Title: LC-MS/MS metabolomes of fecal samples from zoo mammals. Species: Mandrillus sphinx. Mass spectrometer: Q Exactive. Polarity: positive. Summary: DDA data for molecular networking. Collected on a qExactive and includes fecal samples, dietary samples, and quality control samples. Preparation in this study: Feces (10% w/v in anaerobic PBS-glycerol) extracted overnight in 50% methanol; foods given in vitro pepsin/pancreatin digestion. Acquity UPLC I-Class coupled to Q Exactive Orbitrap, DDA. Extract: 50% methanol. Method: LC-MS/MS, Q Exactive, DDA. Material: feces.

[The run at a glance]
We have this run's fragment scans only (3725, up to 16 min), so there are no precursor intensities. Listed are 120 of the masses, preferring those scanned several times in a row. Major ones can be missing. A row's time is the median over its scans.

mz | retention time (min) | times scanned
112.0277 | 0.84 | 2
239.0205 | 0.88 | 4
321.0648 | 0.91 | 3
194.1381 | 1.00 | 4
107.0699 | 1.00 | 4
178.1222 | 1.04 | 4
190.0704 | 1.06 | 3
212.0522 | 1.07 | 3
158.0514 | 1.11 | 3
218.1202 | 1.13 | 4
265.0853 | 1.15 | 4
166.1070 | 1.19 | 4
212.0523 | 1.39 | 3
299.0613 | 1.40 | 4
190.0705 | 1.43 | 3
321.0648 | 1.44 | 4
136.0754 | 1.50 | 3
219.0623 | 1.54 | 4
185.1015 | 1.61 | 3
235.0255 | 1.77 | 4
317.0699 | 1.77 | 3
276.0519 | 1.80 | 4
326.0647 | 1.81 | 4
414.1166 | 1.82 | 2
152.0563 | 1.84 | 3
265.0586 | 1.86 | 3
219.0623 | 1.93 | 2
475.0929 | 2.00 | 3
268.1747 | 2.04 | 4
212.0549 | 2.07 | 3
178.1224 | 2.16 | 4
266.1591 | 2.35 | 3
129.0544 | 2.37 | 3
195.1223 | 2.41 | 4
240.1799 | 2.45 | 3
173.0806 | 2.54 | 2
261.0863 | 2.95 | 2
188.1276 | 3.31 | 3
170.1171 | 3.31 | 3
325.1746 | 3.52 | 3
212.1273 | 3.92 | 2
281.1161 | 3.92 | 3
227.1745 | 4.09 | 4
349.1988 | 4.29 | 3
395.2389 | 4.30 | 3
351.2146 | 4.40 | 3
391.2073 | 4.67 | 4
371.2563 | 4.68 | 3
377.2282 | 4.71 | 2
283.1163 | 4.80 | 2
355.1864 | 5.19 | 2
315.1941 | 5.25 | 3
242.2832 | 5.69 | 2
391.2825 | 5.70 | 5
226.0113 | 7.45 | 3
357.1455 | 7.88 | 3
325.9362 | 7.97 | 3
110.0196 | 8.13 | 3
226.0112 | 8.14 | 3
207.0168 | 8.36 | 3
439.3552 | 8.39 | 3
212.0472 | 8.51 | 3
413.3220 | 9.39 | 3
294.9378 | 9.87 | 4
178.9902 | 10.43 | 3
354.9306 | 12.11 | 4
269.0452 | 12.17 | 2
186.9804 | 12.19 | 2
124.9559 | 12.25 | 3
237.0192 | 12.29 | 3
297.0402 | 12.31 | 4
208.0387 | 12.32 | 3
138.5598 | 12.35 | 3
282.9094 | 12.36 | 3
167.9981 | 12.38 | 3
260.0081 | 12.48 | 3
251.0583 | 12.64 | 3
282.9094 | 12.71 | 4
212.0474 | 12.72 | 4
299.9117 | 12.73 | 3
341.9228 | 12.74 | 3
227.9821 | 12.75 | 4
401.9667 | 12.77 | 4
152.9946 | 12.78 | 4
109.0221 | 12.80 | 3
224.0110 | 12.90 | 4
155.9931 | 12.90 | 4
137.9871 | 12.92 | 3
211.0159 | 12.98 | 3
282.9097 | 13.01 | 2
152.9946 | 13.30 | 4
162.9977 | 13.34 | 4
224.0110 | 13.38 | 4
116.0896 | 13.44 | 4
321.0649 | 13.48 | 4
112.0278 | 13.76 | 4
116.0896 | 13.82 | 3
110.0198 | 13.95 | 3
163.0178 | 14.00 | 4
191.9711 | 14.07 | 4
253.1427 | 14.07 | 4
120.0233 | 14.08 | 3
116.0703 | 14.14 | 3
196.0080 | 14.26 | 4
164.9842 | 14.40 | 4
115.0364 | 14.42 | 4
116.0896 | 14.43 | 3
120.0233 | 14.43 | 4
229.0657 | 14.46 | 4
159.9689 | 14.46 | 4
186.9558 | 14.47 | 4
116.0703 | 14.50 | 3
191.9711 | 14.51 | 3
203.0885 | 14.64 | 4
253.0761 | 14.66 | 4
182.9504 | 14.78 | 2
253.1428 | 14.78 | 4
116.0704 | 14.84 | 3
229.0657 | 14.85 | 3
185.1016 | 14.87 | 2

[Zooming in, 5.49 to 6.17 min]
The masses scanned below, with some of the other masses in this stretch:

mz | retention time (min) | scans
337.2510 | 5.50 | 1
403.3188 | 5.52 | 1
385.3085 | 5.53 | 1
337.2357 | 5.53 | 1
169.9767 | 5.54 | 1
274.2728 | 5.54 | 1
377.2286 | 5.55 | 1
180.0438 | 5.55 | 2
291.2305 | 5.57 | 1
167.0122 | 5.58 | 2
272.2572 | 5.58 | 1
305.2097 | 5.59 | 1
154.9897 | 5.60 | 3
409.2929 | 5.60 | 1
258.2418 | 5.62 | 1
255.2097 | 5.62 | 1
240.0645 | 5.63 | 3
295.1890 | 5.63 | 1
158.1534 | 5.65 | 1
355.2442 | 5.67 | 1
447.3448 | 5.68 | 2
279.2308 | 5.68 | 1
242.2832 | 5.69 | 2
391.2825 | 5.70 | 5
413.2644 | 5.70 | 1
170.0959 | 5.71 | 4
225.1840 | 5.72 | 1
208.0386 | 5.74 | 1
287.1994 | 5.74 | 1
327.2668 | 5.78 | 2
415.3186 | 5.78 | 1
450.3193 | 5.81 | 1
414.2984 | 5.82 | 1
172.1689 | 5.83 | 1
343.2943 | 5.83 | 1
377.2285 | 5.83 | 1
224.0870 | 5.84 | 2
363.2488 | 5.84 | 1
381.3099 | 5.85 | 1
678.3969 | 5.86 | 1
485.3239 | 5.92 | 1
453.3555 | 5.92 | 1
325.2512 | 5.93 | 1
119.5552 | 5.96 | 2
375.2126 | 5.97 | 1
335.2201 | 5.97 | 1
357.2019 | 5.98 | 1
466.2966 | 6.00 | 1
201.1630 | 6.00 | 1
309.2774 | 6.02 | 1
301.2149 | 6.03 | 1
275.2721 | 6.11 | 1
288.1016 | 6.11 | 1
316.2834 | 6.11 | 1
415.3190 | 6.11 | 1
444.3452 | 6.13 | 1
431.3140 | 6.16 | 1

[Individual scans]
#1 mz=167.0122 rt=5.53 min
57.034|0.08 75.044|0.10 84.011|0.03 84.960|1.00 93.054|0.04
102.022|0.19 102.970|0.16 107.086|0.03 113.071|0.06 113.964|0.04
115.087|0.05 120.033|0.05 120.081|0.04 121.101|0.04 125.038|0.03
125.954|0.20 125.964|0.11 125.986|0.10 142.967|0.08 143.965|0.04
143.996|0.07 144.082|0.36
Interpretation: Probably not a sample metabolite as such: calcium adduct ion, CaC5H7N2O2+. Confidence 0.60.

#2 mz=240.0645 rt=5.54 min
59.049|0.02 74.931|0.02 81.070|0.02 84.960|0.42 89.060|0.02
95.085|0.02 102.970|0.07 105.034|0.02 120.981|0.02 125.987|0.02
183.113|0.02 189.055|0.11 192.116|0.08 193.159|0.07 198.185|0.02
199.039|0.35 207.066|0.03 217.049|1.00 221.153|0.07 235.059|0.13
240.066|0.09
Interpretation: Probably not a sample metabolite as such: calcium adduct ion, CaC8H14N3O3+. Confidence 0.84.

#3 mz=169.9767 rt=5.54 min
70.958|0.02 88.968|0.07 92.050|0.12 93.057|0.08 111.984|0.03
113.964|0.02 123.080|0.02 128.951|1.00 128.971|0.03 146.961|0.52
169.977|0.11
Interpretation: Reads as inorganic or metal-containing ion. Confidence 0.80.

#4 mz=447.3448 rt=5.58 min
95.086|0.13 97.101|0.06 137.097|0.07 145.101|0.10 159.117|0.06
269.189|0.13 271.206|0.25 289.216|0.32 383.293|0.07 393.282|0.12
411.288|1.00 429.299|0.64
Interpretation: Tentative composition C28H47O4+. A better scan would help confirm this. Much of the strong signal is not assigned to this ion.

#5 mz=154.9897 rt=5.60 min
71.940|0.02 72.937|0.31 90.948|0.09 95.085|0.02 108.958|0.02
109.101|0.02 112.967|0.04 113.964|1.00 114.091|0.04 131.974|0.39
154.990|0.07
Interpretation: Reads as inorganic or metal-containing ion. Confidence 0.80.

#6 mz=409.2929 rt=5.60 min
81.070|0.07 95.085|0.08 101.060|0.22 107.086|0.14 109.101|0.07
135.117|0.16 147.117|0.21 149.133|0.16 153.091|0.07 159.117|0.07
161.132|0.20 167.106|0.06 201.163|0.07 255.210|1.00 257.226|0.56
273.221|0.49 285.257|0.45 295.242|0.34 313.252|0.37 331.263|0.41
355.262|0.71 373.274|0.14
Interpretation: Ion formula C24H41O5+; adduct and structure open. Confidence 0.92.
Peaks:
  373.274 C24H37O3+ loss of 2 H2O
  355.262 C24H35O2+ loss of 3 H2O
  331.263 C22H35O2+ loss of C2H6O3
  313.252 C22H33O+
  295.242 C22H31+
  285.257 C21H33+
  273.221 C19H29O+
  257.226 C19H29+
  201.163 C15H21+
  167.106 C10H15O2+
  161.132 C12H17+
  159.117 C12H15+
  153.091 C9H13O2+
  149.133 C11H17+
  147.117 C11H15+
  135.117 C10H15+
  109.101 C8H13+
  107.086 C8H11+
  101.060 C5H9O2+
  95.085 C7H11+
  81.070 C6H9+

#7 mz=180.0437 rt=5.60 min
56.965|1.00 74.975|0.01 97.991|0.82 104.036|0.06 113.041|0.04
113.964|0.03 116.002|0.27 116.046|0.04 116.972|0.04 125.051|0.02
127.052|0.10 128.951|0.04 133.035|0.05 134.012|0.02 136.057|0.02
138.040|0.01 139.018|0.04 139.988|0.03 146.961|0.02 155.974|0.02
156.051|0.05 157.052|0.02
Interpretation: Probably not a sample metabolite as such: calcium adduct ion, CaC6H10N3O+. Confidence 0.94.

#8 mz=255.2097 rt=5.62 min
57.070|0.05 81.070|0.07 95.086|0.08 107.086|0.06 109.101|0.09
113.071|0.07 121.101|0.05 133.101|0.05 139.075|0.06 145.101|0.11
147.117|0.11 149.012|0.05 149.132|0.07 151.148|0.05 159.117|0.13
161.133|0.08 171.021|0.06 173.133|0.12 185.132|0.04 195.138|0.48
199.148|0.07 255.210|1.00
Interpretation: Ion formula C19H27+; adduct and structure open. Confidence 0.96.
Peaks:
  255.210 C19H27+ precursor
  199.148 C15H19+ loss of C4H8
  185.132 C14H17+ loss of C5H10
  173.133 C13H17+ loss of C6H10
  161.133 C12H17+ loss of C7H10
  159.117 C12H15+ loss of C7H12
  151.148 C11H19+
  149.132 C11H17+
  147.117 C11H15+
  145.101 C11H13+
  133.101 C10H13+
  121.101 C9H13+
  109.101 C8H13+
  107.086 C8H11+
  95.086 C7H11+
  81.070 C6H9+
  57.070 C4H9+

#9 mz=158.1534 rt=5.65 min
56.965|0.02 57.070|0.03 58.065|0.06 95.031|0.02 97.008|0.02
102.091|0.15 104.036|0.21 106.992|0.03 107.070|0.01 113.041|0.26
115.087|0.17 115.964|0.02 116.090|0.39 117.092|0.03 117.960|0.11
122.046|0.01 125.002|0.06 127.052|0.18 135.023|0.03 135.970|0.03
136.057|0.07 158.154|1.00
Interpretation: Tentative composition C9H20NO+. Much of the strong signal is not assigned to this ion.

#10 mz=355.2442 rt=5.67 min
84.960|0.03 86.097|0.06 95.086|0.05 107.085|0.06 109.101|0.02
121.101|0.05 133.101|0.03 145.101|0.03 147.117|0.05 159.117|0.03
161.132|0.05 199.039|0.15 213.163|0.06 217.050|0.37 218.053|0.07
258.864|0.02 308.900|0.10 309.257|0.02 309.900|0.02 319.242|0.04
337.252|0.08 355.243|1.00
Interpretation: Fragments with one fitting formula: 161.132 C12H17+, 159.117 C12H15+, 147.117 C11H15+, 145.101 C11H13+, 133.101 C10H13+, 121.101 C9H13+, 109.101 C8H13+, 107.085 C8H11+, 95.086 C7H11+, 86.097 C5H12N+. Possible markers: 86.097 (leucine or isoleucine immonium). No confident formula. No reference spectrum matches.

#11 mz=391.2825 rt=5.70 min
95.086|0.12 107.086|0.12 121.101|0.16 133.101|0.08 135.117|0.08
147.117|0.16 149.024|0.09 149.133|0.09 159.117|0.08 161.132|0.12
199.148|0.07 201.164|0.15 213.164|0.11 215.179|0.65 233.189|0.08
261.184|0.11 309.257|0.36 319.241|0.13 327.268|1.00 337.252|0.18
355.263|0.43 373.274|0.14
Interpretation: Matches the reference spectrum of 12-Ketolithocholic acid. Formula C24H38O4, ion [M+H]+, structure CC(CCC(=O)O)C1CCC2C3CCC4CC(O)CCC4(C)C3CC(=O)C12C.
Peaks:
  373.274 C24H37O3+ loss of H2O
  355.263 C24H35O2+ loss of 2 H2O
  337.252 C24H33O+ loss of 3 H2O
  327.268 C23H35O+ loss of CH2O2 + H2O
  319.241 C24H31+
  309.257 C23H33+
  261.184 C17H25O2+
  215.179 C16H23+
  213.164 C16H21+
  201.164 C15H21+
  199.148 C15H19+
  161.132 C12H17+
  159.117 C12H15+
  149.133 C11H17+
  147.117 C11H15+
  135.117 C10H15+
  133.101 C10H13+
  121.101 C9H13+
  107.086 C8H11+
  95.086 C7H11+

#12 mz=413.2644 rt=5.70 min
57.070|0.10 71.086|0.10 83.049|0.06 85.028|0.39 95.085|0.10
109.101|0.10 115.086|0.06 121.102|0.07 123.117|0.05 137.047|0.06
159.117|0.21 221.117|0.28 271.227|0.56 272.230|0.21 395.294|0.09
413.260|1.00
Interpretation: Elutes with scan 11, and together they fit one molecule, C24H38O4, as [M+H]+ there and [M+Na]+ here. From this scan alone: Fragments with one fitting formula: 159.117 C12H15+, 123.117 C9H15+, 121.102 C9H13+, 115.086 C5H11N2O+, 109.101 C8H13+, 95.085 C7H11+, 85.028 C4H5O2+, 83.049 C5H7O+, 71.086 C5H11+, 57.070 C4H9+. Tentative formulas, best first: C24H38NaO4+, score 0.15. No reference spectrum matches.

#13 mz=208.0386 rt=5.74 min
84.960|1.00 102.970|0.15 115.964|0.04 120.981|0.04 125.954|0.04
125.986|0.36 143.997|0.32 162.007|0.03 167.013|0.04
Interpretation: Probably not a sample metabolite as such: calcium adduct ion, CaC7H10N3O2+. Confidence 0.80.

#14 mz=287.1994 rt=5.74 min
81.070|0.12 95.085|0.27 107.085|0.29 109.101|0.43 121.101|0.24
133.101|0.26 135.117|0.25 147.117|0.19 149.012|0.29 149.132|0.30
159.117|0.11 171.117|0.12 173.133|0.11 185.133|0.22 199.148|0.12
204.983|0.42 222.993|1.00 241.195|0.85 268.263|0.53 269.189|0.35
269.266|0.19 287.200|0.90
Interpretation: Ion formula C19H27O2+; adduct and structure open. Confidence 1.00.
Peaks:
  287.200 C19H27O2+ precursor
  269.189 C19H25O+ loss of H2O
  241.195 C18H25+ loss of CH2O2
  199.148 C15H19+ loss of C4H8O2
  185.133 C14H17+
  173.133 C13H17+
  171.117 C13H15+
  159.117 C12H15+
  149.132 C11H17+
  147.117 C11H15+
  135.117 C10H15+
  133.101 C10H13+
  121.101 C9H13+
  109.101 C8H13+
  107.085 C8H11+
  95.085 C7H11+
  81.070 C6H9+

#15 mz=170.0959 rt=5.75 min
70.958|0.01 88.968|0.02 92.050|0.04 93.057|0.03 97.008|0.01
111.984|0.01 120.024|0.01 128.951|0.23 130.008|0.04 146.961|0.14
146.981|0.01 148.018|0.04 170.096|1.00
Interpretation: Tentative composition C12H12N+.

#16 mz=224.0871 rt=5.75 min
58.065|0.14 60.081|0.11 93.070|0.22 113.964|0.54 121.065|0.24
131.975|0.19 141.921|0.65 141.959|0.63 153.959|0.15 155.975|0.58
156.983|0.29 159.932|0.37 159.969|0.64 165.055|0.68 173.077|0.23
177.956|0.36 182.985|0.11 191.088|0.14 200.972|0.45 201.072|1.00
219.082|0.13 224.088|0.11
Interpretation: Fragments with one fitting formula: 121.065 C8H9O+, 93.070 C7H9+, 58.065 C3H8N+. No confident formula. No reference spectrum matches.

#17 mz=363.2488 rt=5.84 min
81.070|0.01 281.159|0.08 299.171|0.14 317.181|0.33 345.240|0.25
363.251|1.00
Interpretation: Ion formula C20H36NaO4+; adduct and structure open. Another ion of the same compound would help confirm this.

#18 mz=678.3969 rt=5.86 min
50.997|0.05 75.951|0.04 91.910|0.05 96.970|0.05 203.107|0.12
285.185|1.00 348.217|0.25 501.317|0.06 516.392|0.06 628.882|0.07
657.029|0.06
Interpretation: Tentative composition C40H56NO8+. Another ion of the same compound would help confirm this. Confidence 0.68.
Peaks:
  348.217 C20H30NO4+
  285.185 C19H25O2+
  203.107 C13H15O2+

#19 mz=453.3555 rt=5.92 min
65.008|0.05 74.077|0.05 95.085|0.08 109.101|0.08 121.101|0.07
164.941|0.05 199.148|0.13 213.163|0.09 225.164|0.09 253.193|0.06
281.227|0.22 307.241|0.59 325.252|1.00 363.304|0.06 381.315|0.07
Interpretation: C27H49O5+; most likely C27H48O5 as [M+H]+. No structure assigned. Much of the strong signal is not assigned to this ion.

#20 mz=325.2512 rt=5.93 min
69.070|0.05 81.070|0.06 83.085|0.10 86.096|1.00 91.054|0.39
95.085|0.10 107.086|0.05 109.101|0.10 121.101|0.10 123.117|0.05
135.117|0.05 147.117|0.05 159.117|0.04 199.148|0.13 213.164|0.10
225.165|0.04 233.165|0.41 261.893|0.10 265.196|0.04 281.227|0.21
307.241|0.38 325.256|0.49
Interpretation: Neutral losses: H2O to 307.241. Fragments with one fitting formula: 123.117 C9H15+, 121.101 C9H13+, 109.101 C8H13+, 95.085 C7H11+, 91.054 C7H7+, 86.096 C5H12N+, 83.085 C6H11+, 81.070 C6H9+. Possible markers: 91.054 (benzyl or tropylium), 86.096 (leucine or isoleucine immonium). No confident formula. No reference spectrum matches.

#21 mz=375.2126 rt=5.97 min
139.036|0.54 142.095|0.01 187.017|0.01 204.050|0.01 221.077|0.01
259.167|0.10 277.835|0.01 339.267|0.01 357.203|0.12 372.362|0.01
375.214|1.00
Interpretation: Tentatively the lipid FA 20:4;O3 (C20H32O5, [M+Na]+). Confidence 0.57.
Peaks:
  375.214 C20H32NaO5+ precursor
  357.203 C20H30NaO4+ loss of H2O
  259.167 C15H24NaO2+
  139.036 C5H8NaO3+

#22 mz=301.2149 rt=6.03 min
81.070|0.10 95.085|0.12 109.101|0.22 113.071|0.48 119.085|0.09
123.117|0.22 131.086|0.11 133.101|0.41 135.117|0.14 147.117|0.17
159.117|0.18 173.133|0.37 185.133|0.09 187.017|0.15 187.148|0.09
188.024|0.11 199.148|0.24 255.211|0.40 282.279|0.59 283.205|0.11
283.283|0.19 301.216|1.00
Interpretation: Ion formula C20H29O2+; adduct and structure open. Confidence 1.00.
Peaks:
  301.216 C20H29O2+ precursor
  283.205 C20H27O+ loss of H2O
  255.211 C19H27+ loss of CH2O2
  199.148 C15H19+
  187.148 C14H19+
  185.133 C14H17+
  173.133 C13H17+
  159.117 C12H15+
  147.117 C11H15+
  135.117 C10H15+
  133.101 C10H13+
  131.086 C10H11+
  123.117 C9H15+
  119.085 C9H11+
  109.101 C8H13+
  95.085 C7H11+
  81.070 C6H9+

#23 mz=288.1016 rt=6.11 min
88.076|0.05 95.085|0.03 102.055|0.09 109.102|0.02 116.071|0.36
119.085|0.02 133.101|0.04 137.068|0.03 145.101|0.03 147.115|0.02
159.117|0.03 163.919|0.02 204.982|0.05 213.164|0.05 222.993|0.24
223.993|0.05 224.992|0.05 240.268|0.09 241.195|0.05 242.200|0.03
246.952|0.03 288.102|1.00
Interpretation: Fragments with one fitting formula: 145.101 C11H13+, 133.101 C10H13+, 119.085 C9H11+, 116.071 C5H10NO2+, 109.102 C8H13+, 102.055 C4H8NO2+, 95.085 C7H11+, 88.076 C4H10NO+. No confident formula. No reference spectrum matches.

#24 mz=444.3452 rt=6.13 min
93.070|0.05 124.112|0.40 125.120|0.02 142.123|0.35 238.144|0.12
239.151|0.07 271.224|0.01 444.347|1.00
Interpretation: Tentative composition C28H46NO3+. Confidence 0.87.
Peaks:
  444.347 C28H46NO3+ precursor
  239.151 C13H21NO3+•
  238.144 C13H20NO3+
  142.123 C8H16NO+
  124.112 C8H14N+
  93.070 C7H9+

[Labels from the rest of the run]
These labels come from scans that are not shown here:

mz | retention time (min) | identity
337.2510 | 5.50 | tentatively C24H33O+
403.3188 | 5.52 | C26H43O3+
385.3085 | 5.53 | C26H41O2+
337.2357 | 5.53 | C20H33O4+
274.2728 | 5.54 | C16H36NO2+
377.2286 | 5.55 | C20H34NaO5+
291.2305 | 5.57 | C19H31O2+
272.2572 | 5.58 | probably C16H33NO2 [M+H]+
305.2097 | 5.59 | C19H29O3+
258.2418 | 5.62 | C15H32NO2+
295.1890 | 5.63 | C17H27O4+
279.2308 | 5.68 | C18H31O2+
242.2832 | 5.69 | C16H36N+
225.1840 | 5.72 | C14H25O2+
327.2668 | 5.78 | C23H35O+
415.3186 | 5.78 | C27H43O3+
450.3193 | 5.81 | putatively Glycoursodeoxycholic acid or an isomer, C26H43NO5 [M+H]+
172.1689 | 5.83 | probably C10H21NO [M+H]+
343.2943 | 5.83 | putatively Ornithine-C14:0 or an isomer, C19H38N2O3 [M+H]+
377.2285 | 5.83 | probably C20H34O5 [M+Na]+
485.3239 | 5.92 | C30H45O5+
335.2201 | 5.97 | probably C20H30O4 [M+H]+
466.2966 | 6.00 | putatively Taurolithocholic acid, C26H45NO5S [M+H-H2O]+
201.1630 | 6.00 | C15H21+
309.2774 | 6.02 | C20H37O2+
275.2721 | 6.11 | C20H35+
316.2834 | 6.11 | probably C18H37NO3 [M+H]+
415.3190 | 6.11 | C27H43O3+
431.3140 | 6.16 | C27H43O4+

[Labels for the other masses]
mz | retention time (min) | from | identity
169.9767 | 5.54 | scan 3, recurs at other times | probably an inorganic or metal-containing ion (perhaps background, or a peak's tail)
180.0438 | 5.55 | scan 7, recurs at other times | probably a calcium adduct ion (perhaps background, or a peak's tail)
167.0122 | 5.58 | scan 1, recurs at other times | probably a calcium adduct ion (perhaps background, or a peak's tail)
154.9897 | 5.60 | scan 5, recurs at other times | probably an inorganic or metal-containing ion (perhaps background, or a peak's tail)
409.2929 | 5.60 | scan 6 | C24H41O5+
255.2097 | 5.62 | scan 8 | C19H27+
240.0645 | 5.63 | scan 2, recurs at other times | probably a calcium adduct ion (perhaps background, or a peak's tail)
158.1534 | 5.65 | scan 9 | tentatively C9H20NO+ (the spectrum may be mixed)
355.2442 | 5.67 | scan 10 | not assigned
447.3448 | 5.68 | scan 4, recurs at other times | tentatively C28H47O4+ (the spectrum may be mixed) (perhaps background, or a peak's tail)
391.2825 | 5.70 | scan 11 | putatively 12-Ketolithocholic acid, C24H38O4 [M+H]+
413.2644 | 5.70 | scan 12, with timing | probably [M+Na]+ of the molecule that gives 391.2825 (putatively 12-Ketolithocholic acid)
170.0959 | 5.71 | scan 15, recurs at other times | tentatively C12H12N+ (perhaps background, or a peak's tail)
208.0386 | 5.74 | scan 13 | probably a calcium adduct ion
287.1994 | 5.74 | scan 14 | C19H27O2+
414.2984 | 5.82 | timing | probably [M+H-2H2O]+ of the molecule that gives 450.3193 (putatively Glycoursodeoxycholic acid or an isomer)
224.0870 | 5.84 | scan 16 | not assigned
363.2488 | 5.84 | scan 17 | probably C20H36NaO4+
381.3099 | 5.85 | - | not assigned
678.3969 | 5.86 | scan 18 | tentatively C40H56NO8+
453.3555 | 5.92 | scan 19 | probably C27H48O5 [M+H]+ (the spectrum may be mixed)
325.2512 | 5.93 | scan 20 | not assigned
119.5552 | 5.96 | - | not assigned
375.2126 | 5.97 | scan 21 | tentatively FA 20:4;O3, C20H32O5 [M+Na]+
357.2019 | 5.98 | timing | probably [M+Na]+ of the molecule that gives 335.2201 (C20H30O4)
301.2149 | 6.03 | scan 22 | C20H29O2+
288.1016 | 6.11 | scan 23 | not assigned
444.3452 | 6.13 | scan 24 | tentatively C28H46NO3+

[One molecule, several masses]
- At 5.70 min, 2 masses probably come from one molecule, putatively 12-Ketolithocholic acid (C24H38O4): 391.2825 [M+H]+ and 413.2644 [M+Na]+.
- At 5.81 min, 2 masses probably come from one molecule, putatively Glycoursodeoxycholic acid or an isomer (C26H43NO5): 450.3193 [M+H]+ and 414.2984 [M+H-2H2O]+.
- At 5.97 min, 2 masses probably come from one molecule, C20H30O4: 335.2201 [M+H]+ and 357.2019 [M+Na]+.